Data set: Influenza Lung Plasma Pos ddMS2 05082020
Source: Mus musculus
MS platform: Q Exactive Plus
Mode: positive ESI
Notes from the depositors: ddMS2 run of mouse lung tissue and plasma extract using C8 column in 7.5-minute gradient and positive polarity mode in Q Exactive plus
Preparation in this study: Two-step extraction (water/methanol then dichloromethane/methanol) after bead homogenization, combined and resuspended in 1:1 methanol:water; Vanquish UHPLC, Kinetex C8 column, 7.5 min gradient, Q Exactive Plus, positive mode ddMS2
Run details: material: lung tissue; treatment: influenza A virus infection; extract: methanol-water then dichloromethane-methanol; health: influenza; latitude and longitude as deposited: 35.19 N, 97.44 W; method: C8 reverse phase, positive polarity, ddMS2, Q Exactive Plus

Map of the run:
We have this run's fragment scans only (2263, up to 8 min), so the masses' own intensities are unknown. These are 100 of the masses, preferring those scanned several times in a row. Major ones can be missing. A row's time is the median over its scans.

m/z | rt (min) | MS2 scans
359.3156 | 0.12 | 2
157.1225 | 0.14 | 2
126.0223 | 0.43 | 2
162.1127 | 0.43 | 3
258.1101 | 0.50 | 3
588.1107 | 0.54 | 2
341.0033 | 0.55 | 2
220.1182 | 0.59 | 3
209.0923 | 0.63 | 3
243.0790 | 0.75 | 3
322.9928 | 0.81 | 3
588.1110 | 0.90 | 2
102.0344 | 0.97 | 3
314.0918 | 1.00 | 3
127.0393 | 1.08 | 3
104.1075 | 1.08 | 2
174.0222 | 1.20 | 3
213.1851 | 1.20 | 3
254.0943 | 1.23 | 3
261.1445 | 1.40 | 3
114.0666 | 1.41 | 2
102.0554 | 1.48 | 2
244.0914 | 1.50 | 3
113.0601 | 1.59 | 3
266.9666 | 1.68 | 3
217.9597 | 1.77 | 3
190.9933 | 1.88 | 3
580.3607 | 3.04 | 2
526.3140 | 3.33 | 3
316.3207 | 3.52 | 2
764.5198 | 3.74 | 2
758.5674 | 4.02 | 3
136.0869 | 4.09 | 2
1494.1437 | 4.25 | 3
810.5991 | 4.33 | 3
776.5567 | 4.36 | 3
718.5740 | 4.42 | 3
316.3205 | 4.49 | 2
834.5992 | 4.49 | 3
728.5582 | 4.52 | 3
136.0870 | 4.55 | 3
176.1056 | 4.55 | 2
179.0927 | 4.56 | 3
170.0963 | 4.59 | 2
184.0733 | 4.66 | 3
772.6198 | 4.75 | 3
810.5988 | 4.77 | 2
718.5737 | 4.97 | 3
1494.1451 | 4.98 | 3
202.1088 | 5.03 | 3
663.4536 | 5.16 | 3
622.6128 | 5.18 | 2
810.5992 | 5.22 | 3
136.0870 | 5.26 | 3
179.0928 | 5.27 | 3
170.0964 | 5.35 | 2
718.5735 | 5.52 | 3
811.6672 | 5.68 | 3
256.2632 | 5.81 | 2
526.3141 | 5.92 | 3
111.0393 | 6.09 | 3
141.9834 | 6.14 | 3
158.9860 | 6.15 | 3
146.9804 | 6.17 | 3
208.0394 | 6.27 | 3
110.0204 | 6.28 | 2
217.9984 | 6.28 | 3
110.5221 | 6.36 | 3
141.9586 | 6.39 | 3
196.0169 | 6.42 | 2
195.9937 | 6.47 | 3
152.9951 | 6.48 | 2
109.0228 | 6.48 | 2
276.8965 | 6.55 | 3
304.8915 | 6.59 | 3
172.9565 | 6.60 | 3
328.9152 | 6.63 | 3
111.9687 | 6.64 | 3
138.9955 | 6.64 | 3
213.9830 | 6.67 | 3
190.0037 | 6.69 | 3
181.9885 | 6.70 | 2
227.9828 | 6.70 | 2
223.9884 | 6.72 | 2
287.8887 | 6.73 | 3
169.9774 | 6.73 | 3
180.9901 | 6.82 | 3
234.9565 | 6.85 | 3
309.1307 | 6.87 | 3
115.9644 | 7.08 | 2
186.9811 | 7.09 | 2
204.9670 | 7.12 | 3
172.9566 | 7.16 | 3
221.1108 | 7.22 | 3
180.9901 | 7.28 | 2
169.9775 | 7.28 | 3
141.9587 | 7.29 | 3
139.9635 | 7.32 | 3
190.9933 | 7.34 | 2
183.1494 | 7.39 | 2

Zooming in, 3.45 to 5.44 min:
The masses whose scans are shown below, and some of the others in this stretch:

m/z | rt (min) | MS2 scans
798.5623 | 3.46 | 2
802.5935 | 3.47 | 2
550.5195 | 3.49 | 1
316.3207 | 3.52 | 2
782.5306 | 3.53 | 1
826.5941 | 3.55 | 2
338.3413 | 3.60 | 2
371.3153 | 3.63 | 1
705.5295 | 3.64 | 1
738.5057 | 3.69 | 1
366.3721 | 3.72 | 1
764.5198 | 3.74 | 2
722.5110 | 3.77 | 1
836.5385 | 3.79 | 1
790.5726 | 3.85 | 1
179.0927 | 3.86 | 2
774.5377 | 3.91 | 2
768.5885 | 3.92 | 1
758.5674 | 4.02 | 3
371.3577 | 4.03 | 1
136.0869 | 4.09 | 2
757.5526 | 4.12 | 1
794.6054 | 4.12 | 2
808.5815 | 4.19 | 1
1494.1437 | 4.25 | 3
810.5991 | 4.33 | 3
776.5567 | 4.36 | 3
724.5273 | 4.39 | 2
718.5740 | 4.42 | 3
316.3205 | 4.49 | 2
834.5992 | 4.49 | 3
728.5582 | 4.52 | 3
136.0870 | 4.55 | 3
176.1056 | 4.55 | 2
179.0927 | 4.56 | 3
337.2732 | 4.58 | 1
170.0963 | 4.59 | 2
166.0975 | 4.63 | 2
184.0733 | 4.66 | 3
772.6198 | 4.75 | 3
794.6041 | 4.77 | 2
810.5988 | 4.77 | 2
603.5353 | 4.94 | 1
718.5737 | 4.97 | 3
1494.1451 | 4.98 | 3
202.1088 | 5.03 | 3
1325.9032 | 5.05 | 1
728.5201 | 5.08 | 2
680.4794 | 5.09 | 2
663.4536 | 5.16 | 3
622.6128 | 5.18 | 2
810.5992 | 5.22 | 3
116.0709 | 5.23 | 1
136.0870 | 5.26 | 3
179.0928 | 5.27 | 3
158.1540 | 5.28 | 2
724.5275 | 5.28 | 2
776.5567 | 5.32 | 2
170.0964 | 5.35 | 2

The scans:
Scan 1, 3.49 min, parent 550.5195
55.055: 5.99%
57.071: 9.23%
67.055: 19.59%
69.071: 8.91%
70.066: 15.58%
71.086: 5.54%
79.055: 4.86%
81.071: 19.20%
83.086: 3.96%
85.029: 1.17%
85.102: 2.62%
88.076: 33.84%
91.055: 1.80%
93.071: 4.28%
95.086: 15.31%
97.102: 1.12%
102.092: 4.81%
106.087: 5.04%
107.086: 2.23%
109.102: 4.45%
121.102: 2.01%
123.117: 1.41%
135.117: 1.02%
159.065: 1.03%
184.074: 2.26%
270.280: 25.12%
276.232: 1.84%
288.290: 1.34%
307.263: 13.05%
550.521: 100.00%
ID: Low-mass fragments fit 95.086 C7H11+, 88.076 C4H10NO+, 81.071 C6H9+, 70.066 C4H8N+, 67.055 C5H7+. Often a marker: 70.066 (proline immonium); isomers are possible. Candidate ion formulas, none certain: C35H68NO3+, score 0.86. The first would be C35H67NO3 as [M+H]+. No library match.

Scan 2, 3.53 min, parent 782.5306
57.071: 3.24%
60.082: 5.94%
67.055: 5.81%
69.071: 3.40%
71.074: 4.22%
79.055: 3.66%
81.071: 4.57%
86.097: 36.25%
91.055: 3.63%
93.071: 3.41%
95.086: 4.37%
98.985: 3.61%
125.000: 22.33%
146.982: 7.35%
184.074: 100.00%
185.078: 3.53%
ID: Tentative composition C43H77NO9P+.

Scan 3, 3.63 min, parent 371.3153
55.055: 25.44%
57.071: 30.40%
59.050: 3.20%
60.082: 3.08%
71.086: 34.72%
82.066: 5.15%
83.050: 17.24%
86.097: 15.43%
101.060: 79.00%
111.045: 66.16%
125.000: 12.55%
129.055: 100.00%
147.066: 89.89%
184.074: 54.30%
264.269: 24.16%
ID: Low-mass fragments fit 111.045 C6H7O2+, 101.060 C5H9O2+, 71.086 C5H11+, 57.071 C4H9+, 55.055 C4H7+. No confident formula. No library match.

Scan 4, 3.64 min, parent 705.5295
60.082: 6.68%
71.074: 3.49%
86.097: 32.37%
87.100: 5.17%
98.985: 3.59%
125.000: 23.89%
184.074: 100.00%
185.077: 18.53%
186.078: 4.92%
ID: Tentative composition C39H75N2NaO5P+. Another ion of the same compound would help confirm this.

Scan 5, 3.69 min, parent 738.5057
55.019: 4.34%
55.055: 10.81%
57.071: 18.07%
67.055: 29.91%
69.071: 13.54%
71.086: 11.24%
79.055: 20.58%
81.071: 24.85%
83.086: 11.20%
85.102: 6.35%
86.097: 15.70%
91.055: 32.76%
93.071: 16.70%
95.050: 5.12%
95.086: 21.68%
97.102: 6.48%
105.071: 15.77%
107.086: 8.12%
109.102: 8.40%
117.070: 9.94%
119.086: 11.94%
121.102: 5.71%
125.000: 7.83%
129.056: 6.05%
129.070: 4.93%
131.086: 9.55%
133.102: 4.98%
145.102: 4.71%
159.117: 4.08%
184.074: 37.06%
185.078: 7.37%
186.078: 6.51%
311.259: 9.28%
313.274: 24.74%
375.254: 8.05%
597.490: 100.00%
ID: Precursor loses C2H8NO4P to 597.490. Peaks explained: 313.274 C19H37O3+, 184.074 C5H15NO4P+, 95.086 C7H11+, 91.055 C7H7+, 81.071 C6H9+, 67.055 C5H7+. Ion formula C41H73NO8P+; adduct and structure open. Class: Glycerophospholipids.

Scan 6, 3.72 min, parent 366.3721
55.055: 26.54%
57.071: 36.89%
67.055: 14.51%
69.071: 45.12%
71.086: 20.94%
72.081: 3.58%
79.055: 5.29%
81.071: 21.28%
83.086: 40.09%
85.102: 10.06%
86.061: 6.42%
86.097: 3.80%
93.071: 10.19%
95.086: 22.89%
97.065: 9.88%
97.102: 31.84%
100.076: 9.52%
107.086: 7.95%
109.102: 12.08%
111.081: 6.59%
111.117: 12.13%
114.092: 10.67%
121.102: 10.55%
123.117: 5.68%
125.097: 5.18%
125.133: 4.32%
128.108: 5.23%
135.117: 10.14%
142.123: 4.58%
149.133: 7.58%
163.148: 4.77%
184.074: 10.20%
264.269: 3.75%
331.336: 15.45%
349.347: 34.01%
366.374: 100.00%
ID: Precursor loses NH3 to 349.347, H2O + NH3 to 331.336. Assigned product ions: 83.086 C6H11+, 69.071 C5H9+. Likely formula C24H47NO ([M+H]+, ion C24H48NO+). Class: Fatty Acyls.

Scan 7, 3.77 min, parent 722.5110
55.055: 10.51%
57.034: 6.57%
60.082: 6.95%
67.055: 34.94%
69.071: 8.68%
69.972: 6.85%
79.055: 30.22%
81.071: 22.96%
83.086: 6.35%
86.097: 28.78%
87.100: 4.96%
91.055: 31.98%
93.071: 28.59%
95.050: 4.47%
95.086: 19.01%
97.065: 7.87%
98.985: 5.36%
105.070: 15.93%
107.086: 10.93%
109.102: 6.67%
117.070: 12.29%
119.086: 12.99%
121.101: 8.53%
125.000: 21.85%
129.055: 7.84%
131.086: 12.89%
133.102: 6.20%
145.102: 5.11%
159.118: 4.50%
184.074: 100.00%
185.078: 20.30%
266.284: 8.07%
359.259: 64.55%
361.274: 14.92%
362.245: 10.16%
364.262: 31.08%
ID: Peaks explained: 364.262 C18H39NO4P+, 359.259 C23H35O3+, 184.074 C5H15NO4P+, 91.055 C7H7+, 79.055 C6H7+, 67.055 C5H7+. Tentative composition C41H73NO7P+. Class: Glycerophospholipids.

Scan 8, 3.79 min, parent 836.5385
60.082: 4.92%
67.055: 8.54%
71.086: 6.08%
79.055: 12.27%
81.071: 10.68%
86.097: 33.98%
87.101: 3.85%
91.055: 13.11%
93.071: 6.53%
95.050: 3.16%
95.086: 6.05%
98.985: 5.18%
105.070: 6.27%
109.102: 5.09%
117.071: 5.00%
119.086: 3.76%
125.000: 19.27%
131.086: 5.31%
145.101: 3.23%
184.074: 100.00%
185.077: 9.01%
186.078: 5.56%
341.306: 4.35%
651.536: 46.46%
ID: Likely formula C46H78NO10P ([M+H]+, ion C46H79NO10P+). A better scan would help confirm this.

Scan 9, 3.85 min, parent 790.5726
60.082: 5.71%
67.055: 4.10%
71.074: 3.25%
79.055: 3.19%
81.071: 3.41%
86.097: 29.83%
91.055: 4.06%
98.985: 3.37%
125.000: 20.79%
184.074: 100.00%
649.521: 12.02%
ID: Tentative composition C44H82NNaO7P+. Class: Glycerophospholipids. Another ion of the same compound would help confirm this.

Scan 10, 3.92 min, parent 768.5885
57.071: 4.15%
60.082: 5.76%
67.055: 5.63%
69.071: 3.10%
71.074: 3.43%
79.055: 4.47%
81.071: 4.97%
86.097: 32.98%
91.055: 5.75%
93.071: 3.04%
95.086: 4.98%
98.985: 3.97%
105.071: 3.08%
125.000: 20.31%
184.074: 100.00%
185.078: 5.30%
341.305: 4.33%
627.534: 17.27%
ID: Assigned product ions: 184.074 C5H15NO4P+, 125.000 C2H6O4P+, 86.097 C5H12N+. Level 3: PC O-36:4 | C44H82NO7P | [M+H]+.

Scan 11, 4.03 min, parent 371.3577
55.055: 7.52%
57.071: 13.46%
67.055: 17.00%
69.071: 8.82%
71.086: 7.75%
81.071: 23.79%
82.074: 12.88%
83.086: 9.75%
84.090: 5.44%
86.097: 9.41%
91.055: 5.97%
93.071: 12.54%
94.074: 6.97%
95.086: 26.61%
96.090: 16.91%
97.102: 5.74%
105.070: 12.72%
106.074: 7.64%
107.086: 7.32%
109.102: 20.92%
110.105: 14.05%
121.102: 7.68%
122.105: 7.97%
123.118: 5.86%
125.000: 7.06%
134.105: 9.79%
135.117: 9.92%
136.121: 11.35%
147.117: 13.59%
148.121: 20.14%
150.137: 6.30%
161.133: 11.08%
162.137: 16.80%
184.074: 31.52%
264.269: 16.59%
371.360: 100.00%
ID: Low-mass fragments fit 147.117 C11H15+, 109.102 C8H13+, 95.086 C7H11+, 81.071 C6H9+, 67.055 C5H7+. No confident formula. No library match.

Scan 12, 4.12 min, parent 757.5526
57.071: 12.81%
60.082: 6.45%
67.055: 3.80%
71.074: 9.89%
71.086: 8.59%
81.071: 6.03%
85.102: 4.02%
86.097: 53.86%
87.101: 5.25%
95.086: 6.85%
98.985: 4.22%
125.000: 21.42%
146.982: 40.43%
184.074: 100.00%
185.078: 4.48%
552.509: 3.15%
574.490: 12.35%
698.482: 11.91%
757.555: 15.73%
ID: Precursor loses C3H9N to 698.482. Low-mass fragments fit 95.086 C7H11+, 86.097 C5H12N+, 71.086 C5H11+, 60.082 C3H10N+, 57.071 C4H9+. No confident formula. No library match.

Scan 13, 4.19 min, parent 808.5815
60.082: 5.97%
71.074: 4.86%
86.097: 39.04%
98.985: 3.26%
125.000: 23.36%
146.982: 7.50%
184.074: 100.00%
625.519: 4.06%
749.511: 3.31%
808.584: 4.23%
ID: Tentative composition C44H84NNaO8P+.

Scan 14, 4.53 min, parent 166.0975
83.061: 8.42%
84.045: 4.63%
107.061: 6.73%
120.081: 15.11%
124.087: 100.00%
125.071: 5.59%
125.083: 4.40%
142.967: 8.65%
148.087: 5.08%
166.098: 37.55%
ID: Precursor loses C2H2O to 124.087. Likely formula C8H11N3O ([M+H]+, ion C8H12N3O+).

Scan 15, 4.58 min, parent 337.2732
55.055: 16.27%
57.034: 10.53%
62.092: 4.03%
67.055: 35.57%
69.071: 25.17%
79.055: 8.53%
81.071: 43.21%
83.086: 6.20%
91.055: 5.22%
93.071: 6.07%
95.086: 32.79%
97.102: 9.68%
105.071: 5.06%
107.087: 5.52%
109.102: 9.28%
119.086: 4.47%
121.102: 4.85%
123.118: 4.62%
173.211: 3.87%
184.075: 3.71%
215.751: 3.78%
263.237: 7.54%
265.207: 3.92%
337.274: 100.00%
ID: Assigned product ions: 95.086 C7H11+, 81.071 C6H9+, 67.055 C5H7+. Likely the lipid MG 18:2 (C21H38O4, [M+H-H2O]+).

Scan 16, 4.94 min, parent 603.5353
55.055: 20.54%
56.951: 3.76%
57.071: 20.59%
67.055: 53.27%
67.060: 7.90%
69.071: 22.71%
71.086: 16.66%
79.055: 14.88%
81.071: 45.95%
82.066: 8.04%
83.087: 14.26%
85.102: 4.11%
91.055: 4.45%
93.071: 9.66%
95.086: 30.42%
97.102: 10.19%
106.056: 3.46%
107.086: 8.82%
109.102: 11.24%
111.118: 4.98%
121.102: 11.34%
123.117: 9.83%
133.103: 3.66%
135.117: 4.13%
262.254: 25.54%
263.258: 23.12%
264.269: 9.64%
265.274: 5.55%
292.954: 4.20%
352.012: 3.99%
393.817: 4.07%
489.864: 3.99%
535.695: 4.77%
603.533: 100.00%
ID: Low-mass fragments fit 95.086 C7H11+, 81.071 C6H9+, 69.071 C5H9+, 67.055 C5H7+, 57.071 C4H9+. No confident formula. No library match.

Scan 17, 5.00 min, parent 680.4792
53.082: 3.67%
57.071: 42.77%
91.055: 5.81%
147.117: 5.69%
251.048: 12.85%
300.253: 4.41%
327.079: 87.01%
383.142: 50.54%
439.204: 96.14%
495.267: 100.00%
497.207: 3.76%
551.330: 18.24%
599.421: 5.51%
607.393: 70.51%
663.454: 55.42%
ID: Assigned product ions: 495.267 C30H40O4P+, 439.204 C26H32O4P+. Likely Tris(2,4-di-tert-butylphenyl)phosphate, CC(C)(C)c1ccc(OP(=O)(Oc2ccc(C(C)(C)C)cc2C(C)(C)C)Oc2ccc(C(C)(C)C)cc2C(C)(C)C)c(C(C)(C)C)c1 (C42H63O4P, [M+NH4]+). Class: Organic phosphoric acids and derivatives.
Chance of each structure for C42H63O4P [M+NH4]+: Tris(2,4-di-tert-butylphenyl)phosphate, CC(C)(C)c1ccc(OP(=O)(Oc2ccc(C(C)(C)C)cc2C(C)(C)C)Oc2ccc(C(C)(C)C)cc2C(C)(C)C)c(C(C)(C)C)c1 71%; none of these 29%

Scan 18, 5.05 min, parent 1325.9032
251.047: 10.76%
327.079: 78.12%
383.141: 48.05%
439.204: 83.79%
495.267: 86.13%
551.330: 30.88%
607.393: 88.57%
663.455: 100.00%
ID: Appears at about the same time as scan 17, and together they fit one molecule, C42H63O4P, as [M+NH4]+ there and [2M+H]+ here. So this ion is probably C84H127O8P2+.

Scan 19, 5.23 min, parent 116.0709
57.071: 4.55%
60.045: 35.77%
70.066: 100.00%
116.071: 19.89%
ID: Precursor loses CH2O2 to 70.066. Fragments: 70.066 C4H8N+, 60.045 C2H6NO+. Likely Proline, O=C(O)C1CCCN1 (C5H9NO2, [M+H]+). Class: Carboxylic acids and derivatives.
Chance of each structure for C5H9NO2 [M+H]+: Proline, O=C(O)C1CCCN1 85%; none of these 15%

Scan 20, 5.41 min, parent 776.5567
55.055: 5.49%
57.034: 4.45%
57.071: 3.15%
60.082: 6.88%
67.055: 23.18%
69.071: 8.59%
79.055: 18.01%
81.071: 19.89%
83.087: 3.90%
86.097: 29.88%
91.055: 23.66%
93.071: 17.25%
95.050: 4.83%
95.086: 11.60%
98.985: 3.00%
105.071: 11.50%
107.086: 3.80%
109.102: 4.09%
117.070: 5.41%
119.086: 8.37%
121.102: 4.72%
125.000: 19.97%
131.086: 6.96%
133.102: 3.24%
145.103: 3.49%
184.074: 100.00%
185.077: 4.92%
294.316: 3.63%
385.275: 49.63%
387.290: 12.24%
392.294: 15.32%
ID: Tentative composition C45H79NO7P+. Class: Glycerophospholipids.

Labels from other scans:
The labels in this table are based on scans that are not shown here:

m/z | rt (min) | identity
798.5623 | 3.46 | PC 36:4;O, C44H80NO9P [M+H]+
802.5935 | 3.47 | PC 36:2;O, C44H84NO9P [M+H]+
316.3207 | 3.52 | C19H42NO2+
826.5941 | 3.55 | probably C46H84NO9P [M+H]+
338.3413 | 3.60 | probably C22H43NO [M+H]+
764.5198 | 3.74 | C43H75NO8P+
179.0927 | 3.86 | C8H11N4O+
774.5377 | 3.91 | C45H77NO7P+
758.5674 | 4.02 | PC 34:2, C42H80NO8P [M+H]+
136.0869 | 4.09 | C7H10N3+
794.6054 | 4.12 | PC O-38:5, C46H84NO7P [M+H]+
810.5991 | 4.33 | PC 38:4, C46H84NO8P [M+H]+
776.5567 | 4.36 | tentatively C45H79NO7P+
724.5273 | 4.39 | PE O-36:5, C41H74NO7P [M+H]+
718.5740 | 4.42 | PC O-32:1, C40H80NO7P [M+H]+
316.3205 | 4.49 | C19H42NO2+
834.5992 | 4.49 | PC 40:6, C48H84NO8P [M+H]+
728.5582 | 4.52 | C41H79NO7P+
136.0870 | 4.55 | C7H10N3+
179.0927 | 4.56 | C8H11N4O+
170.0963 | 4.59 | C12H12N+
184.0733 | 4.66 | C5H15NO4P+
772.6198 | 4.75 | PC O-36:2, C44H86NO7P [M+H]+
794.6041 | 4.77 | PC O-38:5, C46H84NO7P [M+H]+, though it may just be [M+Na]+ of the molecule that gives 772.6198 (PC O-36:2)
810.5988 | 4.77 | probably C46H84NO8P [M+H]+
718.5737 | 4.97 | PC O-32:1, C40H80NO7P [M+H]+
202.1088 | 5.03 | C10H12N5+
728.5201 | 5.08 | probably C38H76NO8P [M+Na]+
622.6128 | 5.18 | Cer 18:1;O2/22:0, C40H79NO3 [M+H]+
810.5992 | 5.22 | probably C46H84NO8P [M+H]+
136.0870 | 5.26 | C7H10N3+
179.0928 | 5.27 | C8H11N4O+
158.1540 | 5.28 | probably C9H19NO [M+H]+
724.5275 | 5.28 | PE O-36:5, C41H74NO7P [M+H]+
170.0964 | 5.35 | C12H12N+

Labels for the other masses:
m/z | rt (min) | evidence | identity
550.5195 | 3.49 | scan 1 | unassigned
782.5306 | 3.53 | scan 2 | tentatively C43H77NO9P+
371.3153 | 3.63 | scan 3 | unassigned
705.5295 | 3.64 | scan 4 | tentatively C39H75N2NaO5P+
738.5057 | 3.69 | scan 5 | C41H73NO8P+
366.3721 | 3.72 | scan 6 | probably C24H47NO [M+H]+
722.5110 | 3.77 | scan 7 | tentatively C41H73NO7P+
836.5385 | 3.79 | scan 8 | probably C46H78NO10P [M+H]+
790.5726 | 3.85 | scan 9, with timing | probably [M+Na]+ of the molecule that gives 768.5885 (PC O-36:4)
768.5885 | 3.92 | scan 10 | PC O-36:4, C44H82NO7P [M+H]+
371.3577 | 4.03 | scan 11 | unassigned
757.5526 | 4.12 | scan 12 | unassigned
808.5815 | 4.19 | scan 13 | tentatively C44H84NNaO8P+
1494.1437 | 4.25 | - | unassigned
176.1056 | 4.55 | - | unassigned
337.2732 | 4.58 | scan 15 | likely MG 18:2, C21H38O4 [M+H-H2O]+
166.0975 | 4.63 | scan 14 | probably C8H11N3O [M+H]+
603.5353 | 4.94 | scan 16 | unassigned
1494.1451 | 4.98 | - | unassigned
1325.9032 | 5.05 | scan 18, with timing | probably [2M+H]+ of the molecule that gives 680.4794 (likely Tris(2,4-di-tert-butylphenyl)phosphate), usually a lab contaminant
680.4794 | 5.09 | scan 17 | likely Tris(2,4-di-tert-butylphenyl)phosphate, C42H63O4P [M+NH4]+, usually a lab contaminant
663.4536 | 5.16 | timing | probably [M+H]+ of the molecule that gives 680.4794 (likely Tris(2,4-di-tert-butylphenyl)phosphate), usually a lab contaminant
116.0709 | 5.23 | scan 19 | likely Proline, C5H9NO2 [M+H]+
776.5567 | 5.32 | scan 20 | tentatively C45H79NO7P+

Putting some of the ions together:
- At 3.92 min, 2 masses probably come from one molecule, PC O-36:4 (C44H82NO7P): 768.5885 [M+H]+ and 790.5726 [M+Na]+.
- At 5.09 min, 3 masses probably come from one molecule, likely Tris(2,4-di-tert-butylphenyl)phosphate (C42H63O4P), usually a lab contaminant: 680.4794 [M+NH4]+, 663.4536 [M+H]+ and 1325.9032 [2M+H]+.